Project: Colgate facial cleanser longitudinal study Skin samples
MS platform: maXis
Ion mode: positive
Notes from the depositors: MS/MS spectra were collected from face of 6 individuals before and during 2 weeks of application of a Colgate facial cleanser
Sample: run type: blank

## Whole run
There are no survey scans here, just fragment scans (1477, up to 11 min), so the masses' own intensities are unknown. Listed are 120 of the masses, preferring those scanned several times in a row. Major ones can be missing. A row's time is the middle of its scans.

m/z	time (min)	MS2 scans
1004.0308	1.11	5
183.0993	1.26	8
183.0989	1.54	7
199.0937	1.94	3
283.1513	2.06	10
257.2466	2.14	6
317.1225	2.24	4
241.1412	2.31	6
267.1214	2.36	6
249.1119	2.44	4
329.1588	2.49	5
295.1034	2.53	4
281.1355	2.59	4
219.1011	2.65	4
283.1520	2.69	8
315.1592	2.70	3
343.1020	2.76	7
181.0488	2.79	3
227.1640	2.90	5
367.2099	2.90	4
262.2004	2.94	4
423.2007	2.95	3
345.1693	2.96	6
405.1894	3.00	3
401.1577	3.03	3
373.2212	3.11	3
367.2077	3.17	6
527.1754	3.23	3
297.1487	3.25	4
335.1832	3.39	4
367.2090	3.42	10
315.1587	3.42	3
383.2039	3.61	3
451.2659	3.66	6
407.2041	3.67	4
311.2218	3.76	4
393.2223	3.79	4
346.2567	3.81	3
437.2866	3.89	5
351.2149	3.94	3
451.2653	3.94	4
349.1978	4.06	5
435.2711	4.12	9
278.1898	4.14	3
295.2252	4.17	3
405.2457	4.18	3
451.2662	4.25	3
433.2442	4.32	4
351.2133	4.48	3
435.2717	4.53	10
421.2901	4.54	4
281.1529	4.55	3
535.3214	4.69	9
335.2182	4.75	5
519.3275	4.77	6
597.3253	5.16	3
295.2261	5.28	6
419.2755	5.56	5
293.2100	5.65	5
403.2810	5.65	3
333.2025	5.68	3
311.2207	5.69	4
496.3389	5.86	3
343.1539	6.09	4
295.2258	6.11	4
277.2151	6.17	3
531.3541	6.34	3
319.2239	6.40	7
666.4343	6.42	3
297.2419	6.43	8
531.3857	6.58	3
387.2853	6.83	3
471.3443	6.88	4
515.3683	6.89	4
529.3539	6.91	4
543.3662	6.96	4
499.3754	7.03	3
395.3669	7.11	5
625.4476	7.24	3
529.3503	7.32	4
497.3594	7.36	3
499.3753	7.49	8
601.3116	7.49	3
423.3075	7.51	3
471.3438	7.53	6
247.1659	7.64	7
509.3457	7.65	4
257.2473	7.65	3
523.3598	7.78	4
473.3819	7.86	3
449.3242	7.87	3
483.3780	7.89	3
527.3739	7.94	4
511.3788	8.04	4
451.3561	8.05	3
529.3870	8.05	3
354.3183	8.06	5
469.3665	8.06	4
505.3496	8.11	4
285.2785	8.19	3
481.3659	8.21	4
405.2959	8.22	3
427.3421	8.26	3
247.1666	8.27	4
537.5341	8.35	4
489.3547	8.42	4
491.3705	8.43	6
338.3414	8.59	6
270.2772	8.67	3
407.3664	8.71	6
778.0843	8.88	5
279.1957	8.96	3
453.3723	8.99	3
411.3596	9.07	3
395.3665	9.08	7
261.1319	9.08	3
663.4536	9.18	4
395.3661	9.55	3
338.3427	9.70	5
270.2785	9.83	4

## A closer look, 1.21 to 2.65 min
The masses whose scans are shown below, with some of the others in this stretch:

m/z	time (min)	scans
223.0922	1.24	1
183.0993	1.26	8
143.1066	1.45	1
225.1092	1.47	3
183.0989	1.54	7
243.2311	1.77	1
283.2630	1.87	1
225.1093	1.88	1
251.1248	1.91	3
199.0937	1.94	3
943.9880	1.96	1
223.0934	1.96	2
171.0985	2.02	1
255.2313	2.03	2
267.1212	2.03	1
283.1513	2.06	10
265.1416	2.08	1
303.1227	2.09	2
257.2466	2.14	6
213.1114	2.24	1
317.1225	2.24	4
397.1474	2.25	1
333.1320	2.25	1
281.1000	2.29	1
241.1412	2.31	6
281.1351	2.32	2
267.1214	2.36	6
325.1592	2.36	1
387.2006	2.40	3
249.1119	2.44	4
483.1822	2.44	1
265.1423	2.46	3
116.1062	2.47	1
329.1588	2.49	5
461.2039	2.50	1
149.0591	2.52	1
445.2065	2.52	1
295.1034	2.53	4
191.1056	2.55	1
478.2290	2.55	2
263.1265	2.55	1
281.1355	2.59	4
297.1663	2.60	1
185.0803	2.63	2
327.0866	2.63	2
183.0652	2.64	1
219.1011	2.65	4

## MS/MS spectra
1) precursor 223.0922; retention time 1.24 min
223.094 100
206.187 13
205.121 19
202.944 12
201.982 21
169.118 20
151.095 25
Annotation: Tentative composition C10H16NaO4+. This scan alone may not settle the call.

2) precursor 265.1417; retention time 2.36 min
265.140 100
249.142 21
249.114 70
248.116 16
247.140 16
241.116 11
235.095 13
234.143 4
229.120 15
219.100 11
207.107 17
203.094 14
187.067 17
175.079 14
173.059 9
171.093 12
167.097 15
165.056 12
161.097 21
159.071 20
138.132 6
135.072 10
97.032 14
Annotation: Precursor loses NH3 to 248.116, 2 H2O to 229.120, C2H6O to 219.100. No formula scored well. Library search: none.

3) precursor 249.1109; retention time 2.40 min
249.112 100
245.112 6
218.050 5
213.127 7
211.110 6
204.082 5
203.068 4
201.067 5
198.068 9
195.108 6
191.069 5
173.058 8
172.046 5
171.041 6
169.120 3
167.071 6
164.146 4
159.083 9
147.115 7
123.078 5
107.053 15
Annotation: Tentative composition C14H17O4+. This scan alone may not settle the call.

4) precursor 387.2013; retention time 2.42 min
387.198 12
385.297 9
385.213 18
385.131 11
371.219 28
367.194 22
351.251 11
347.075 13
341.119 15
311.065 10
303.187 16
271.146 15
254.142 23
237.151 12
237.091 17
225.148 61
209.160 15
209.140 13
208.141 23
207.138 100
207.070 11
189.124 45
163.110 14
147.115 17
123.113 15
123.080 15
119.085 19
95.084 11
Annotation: Ion C19H31O8+, likely [M+H]+ of C19H30O8; structure open. Some main peaks are unassigned, so the spectrum may be mixed.

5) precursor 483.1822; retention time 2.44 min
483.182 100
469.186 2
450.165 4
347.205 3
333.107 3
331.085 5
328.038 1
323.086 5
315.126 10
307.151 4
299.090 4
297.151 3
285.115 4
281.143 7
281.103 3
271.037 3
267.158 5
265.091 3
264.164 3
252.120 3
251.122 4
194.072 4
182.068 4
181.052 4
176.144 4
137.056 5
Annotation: Tentatively CC(CCc1ccc(O)cc1)OC1OC(COC2OCC(O)(CO)C2O)C(O)C(O)C1O or a related isomer (C21H32O11, [M+Na]+). This ion alone may not settle the call.
Peak formulas, by exact mass:
- m/z 483.182 precursor
- m/z 315.126 C11H23O10+
- m/z 307.151 C15H24NaO5+
- m/z 285.115 C10H21O9+
- m/z 281.103 C14H17O6+
- m/z 137.056 C6H10NaO2+

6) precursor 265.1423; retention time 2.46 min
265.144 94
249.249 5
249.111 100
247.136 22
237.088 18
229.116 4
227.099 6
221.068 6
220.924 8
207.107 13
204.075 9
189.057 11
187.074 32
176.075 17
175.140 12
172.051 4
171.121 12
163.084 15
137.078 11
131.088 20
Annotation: Tentative composition C15H21O4+.

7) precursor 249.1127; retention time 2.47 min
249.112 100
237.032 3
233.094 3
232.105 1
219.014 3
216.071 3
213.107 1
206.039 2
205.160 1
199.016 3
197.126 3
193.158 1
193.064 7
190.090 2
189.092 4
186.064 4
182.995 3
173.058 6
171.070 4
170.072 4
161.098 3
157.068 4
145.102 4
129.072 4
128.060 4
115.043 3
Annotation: Tentative composition C14H17O4+.

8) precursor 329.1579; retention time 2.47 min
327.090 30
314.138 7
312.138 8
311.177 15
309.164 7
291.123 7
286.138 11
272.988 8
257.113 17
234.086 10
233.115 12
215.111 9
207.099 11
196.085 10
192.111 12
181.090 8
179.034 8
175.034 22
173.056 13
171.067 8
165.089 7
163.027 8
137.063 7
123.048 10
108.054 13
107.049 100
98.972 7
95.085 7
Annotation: Tentative composition C16H25O7+. This scan alone may not settle the call.

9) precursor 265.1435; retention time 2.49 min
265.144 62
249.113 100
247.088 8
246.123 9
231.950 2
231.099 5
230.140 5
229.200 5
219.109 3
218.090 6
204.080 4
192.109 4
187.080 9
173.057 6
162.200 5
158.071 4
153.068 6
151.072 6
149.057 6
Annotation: Tentative composition C15H21O4+. This scan alone may not settle the call.
Peak formulas, by exact mass:
- m/z 265.144 precursor
- m/z 249.113 C14H17O4+ loss of CH4

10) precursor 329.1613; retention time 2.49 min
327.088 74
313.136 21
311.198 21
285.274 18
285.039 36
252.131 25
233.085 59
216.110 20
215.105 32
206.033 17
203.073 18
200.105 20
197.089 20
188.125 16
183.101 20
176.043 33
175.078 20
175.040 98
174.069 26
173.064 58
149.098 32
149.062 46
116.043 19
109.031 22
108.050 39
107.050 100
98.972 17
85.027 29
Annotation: Composition C16H25O7+; not identified further. This scan alone may not settle the call. Some main peaks are unassigned, so the spectrum may be mixed.

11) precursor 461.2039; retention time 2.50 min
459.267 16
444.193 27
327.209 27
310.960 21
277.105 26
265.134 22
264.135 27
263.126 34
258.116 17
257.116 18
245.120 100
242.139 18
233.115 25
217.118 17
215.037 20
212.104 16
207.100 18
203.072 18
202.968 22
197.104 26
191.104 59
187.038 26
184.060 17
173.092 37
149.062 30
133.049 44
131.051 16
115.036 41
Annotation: Elutes with scan 5, and together they fit one molecule, C21H32O11, as [M+Na]+ there and [M+H]+ here. So this ion is probably C21H33O11+.

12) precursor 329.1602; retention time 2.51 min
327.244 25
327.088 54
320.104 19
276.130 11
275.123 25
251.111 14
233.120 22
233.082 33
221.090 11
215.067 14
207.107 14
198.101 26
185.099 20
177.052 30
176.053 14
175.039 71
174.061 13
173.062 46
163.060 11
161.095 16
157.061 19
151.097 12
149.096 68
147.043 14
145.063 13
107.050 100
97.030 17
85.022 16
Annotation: Composition C16H25O7+; not identified further. This scan alone may not settle the call.

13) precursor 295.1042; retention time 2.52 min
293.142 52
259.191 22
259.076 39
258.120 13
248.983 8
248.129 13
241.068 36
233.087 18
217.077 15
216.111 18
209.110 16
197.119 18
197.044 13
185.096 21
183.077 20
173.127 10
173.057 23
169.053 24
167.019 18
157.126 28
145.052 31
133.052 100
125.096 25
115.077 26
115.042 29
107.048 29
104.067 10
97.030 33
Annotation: Tentative composition C11H19O9+. This scan alone may not settle the call. Some main peaks are unassigned, so the spectrum may be mixed.

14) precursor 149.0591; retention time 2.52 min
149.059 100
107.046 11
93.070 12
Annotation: Tentative composition C9H9O2+. This scan alone may not settle the call.
Peak formulas, by exact mass:
- m/z 149.059 precursor
- m/z 93.070 C7H9+ loss of C2O2

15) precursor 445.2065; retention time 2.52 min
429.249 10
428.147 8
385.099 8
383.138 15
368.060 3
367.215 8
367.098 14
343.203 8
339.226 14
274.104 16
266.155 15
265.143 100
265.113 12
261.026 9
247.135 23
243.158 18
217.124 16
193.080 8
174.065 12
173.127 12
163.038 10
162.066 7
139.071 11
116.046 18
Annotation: Ion C21H33O10+, likely [M+H]+ of C21H32O10; structure open.
Candidates for C21H32O10 [M+H]+, with the chance of each:
- dihydrophaseic acid 4-O-glucoside, CC(C=CC1(O)C2(C)COC1(C)CC(OC1OC(CO)C(O)C(O)C1O)C2)=CC(=O)O: 0.28
- other: 0.72
Peak formulas, by exact mass:
- m/z 265.143 C15H21O4+
- m/z 243.158 C13H23O4+
- m/z 217.124 C14H17O2+
- m/z 163.038 C9H7O3+

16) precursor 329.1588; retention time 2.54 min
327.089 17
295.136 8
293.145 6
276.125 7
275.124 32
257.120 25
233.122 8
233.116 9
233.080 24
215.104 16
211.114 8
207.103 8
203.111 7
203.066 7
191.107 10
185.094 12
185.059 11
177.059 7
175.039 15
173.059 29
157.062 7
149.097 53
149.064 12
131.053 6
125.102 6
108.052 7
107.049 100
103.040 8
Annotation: Ion C16H25O7+, likely [M+H]+ of C16H24O7; structure open. This scan alone may not settle the call.
Candidates for C16H24O7 [M+H]+, with the chance of each:
- Rhododendrin, CC(CCc1ccc(O)cc1)OC1OC(CO)C(O)C(O)C1O: 0.34
- CC(O)CCc1ccc(OC2OC(CO)C(O)C(O)C2O)cc1: 0.05
- other: 0.61
Peak formulas, by exact mass:
- m/z 233.116 C14H17O3+
- m/z 233.080 C13H13O4+
- m/z 191.107 C12H15O2+
- m/z 175.039 C10H7O3+
- m/z 173.059 C11H9O2+
- m/z 149.097 C10H13O+
- m/z 107.049 C7H7O+
- m/z 103.040 C4H7O3+

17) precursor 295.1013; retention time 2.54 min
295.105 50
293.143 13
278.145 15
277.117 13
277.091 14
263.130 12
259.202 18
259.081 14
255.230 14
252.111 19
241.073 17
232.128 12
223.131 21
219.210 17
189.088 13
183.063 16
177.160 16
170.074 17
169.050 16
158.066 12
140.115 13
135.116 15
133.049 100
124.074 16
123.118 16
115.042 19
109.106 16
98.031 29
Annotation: Tentative composition C11H19O9+. Possibly formed in the source. Some main peaks are unassigned, so the spectrum may be mixed.

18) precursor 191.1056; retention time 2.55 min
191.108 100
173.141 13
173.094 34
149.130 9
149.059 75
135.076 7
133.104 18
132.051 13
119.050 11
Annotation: Composition C12H15O2+; not identified further. This scan alone may not settle the call.

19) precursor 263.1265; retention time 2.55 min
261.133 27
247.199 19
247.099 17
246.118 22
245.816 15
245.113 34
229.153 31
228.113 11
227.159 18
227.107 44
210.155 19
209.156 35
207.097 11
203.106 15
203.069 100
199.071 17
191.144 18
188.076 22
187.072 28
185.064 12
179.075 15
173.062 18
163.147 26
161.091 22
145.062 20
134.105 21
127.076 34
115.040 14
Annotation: Composition C15H19O4+; not identified further. Some main peaks are unassigned, so the spectrum may be mixed.

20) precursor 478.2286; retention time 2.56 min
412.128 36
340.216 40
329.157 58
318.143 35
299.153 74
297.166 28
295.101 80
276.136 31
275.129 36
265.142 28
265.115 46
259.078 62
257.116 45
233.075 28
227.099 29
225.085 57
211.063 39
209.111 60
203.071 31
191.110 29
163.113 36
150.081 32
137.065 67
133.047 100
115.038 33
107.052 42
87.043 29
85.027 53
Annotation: Composition C21H36NO11+; not identified further.

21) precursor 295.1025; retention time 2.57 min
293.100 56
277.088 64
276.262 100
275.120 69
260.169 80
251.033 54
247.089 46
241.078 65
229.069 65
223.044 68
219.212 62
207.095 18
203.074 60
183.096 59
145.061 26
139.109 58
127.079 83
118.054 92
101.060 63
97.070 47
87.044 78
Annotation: Composition C11H19O9+; not identified further. This scan alone may not settle the call. Some main peaks are unassigned, so the spectrum may be mixed.

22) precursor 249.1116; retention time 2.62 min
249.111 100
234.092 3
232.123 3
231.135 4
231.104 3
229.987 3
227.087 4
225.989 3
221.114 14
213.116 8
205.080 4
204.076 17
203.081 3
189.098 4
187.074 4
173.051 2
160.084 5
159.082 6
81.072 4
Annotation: Tentative composition C14H17O4+.

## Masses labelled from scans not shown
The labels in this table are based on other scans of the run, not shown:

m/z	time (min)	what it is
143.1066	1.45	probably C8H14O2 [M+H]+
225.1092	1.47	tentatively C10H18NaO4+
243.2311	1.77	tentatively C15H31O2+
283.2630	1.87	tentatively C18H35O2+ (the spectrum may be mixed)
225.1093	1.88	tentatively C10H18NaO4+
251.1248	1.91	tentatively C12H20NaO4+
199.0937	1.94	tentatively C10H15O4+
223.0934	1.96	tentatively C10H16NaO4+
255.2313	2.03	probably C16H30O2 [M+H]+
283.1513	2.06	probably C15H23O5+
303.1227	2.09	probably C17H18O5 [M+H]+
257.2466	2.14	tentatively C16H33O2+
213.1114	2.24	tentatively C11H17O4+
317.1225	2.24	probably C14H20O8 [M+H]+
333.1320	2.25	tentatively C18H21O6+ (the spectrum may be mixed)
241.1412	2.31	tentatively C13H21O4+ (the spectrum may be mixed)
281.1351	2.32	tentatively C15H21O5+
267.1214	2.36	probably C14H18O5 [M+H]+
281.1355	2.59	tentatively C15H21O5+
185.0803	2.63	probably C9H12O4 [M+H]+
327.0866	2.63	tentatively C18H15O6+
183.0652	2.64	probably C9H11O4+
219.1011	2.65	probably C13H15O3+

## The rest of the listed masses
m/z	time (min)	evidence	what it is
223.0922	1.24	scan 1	tentatively C10H16NaO4+
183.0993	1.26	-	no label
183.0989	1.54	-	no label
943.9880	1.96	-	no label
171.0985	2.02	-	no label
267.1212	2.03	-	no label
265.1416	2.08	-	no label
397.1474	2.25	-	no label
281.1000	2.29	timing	probably [M+H-2H2O]+ of the molecule that gives 317.1225 (C14H20O8)
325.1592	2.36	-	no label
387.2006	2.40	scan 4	probably C19H30O8 [M+H]+ (the spectrum may be mixed)
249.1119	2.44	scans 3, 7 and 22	tentatively C14H17O4+
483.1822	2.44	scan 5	tentatively CC(CCc1ccc(O)cc1)OC1OC(COC2OCC(O)(CO)C2O)C(O)C(O)C1O or an isomer, C21H32O11 [M+Na]+
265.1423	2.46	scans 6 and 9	tentatively C15H21O4+
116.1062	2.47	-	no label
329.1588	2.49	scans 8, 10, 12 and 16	probably C16H24O7 [M+H]+
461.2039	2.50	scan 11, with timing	probably [M+H]+ of the molecule that gives 483.1822 (C21H32O11)
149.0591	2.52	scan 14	tentatively C9H9O2+
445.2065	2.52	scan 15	probably C21H32O10 [M+H]+
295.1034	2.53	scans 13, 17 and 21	tentatively C11H19O9+ (the spectrum may be mixed)
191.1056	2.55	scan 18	probably C12H15O2+
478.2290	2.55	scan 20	probably C21H36NO11+
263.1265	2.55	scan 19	probably C15H19O4+ (the spectrum may be mixed)
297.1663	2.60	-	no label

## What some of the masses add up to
- At 2.24 min, 2 masses probably come from one molecule, C14H20O8: 317.1225 [M+H]+ and 281.1000 [M+H-2H2O]+.
- At 2.44 min, 2 masses probably come from one molecule, tentatively CC(CCc1ccc(O)cc1)OC1OC(COC2OCC(O)(CO)C2O)C(O)C(O)C1O or an isomer (C21H32O11): 483.1822 [M+Na]+ and 461.2039 [M+H]+.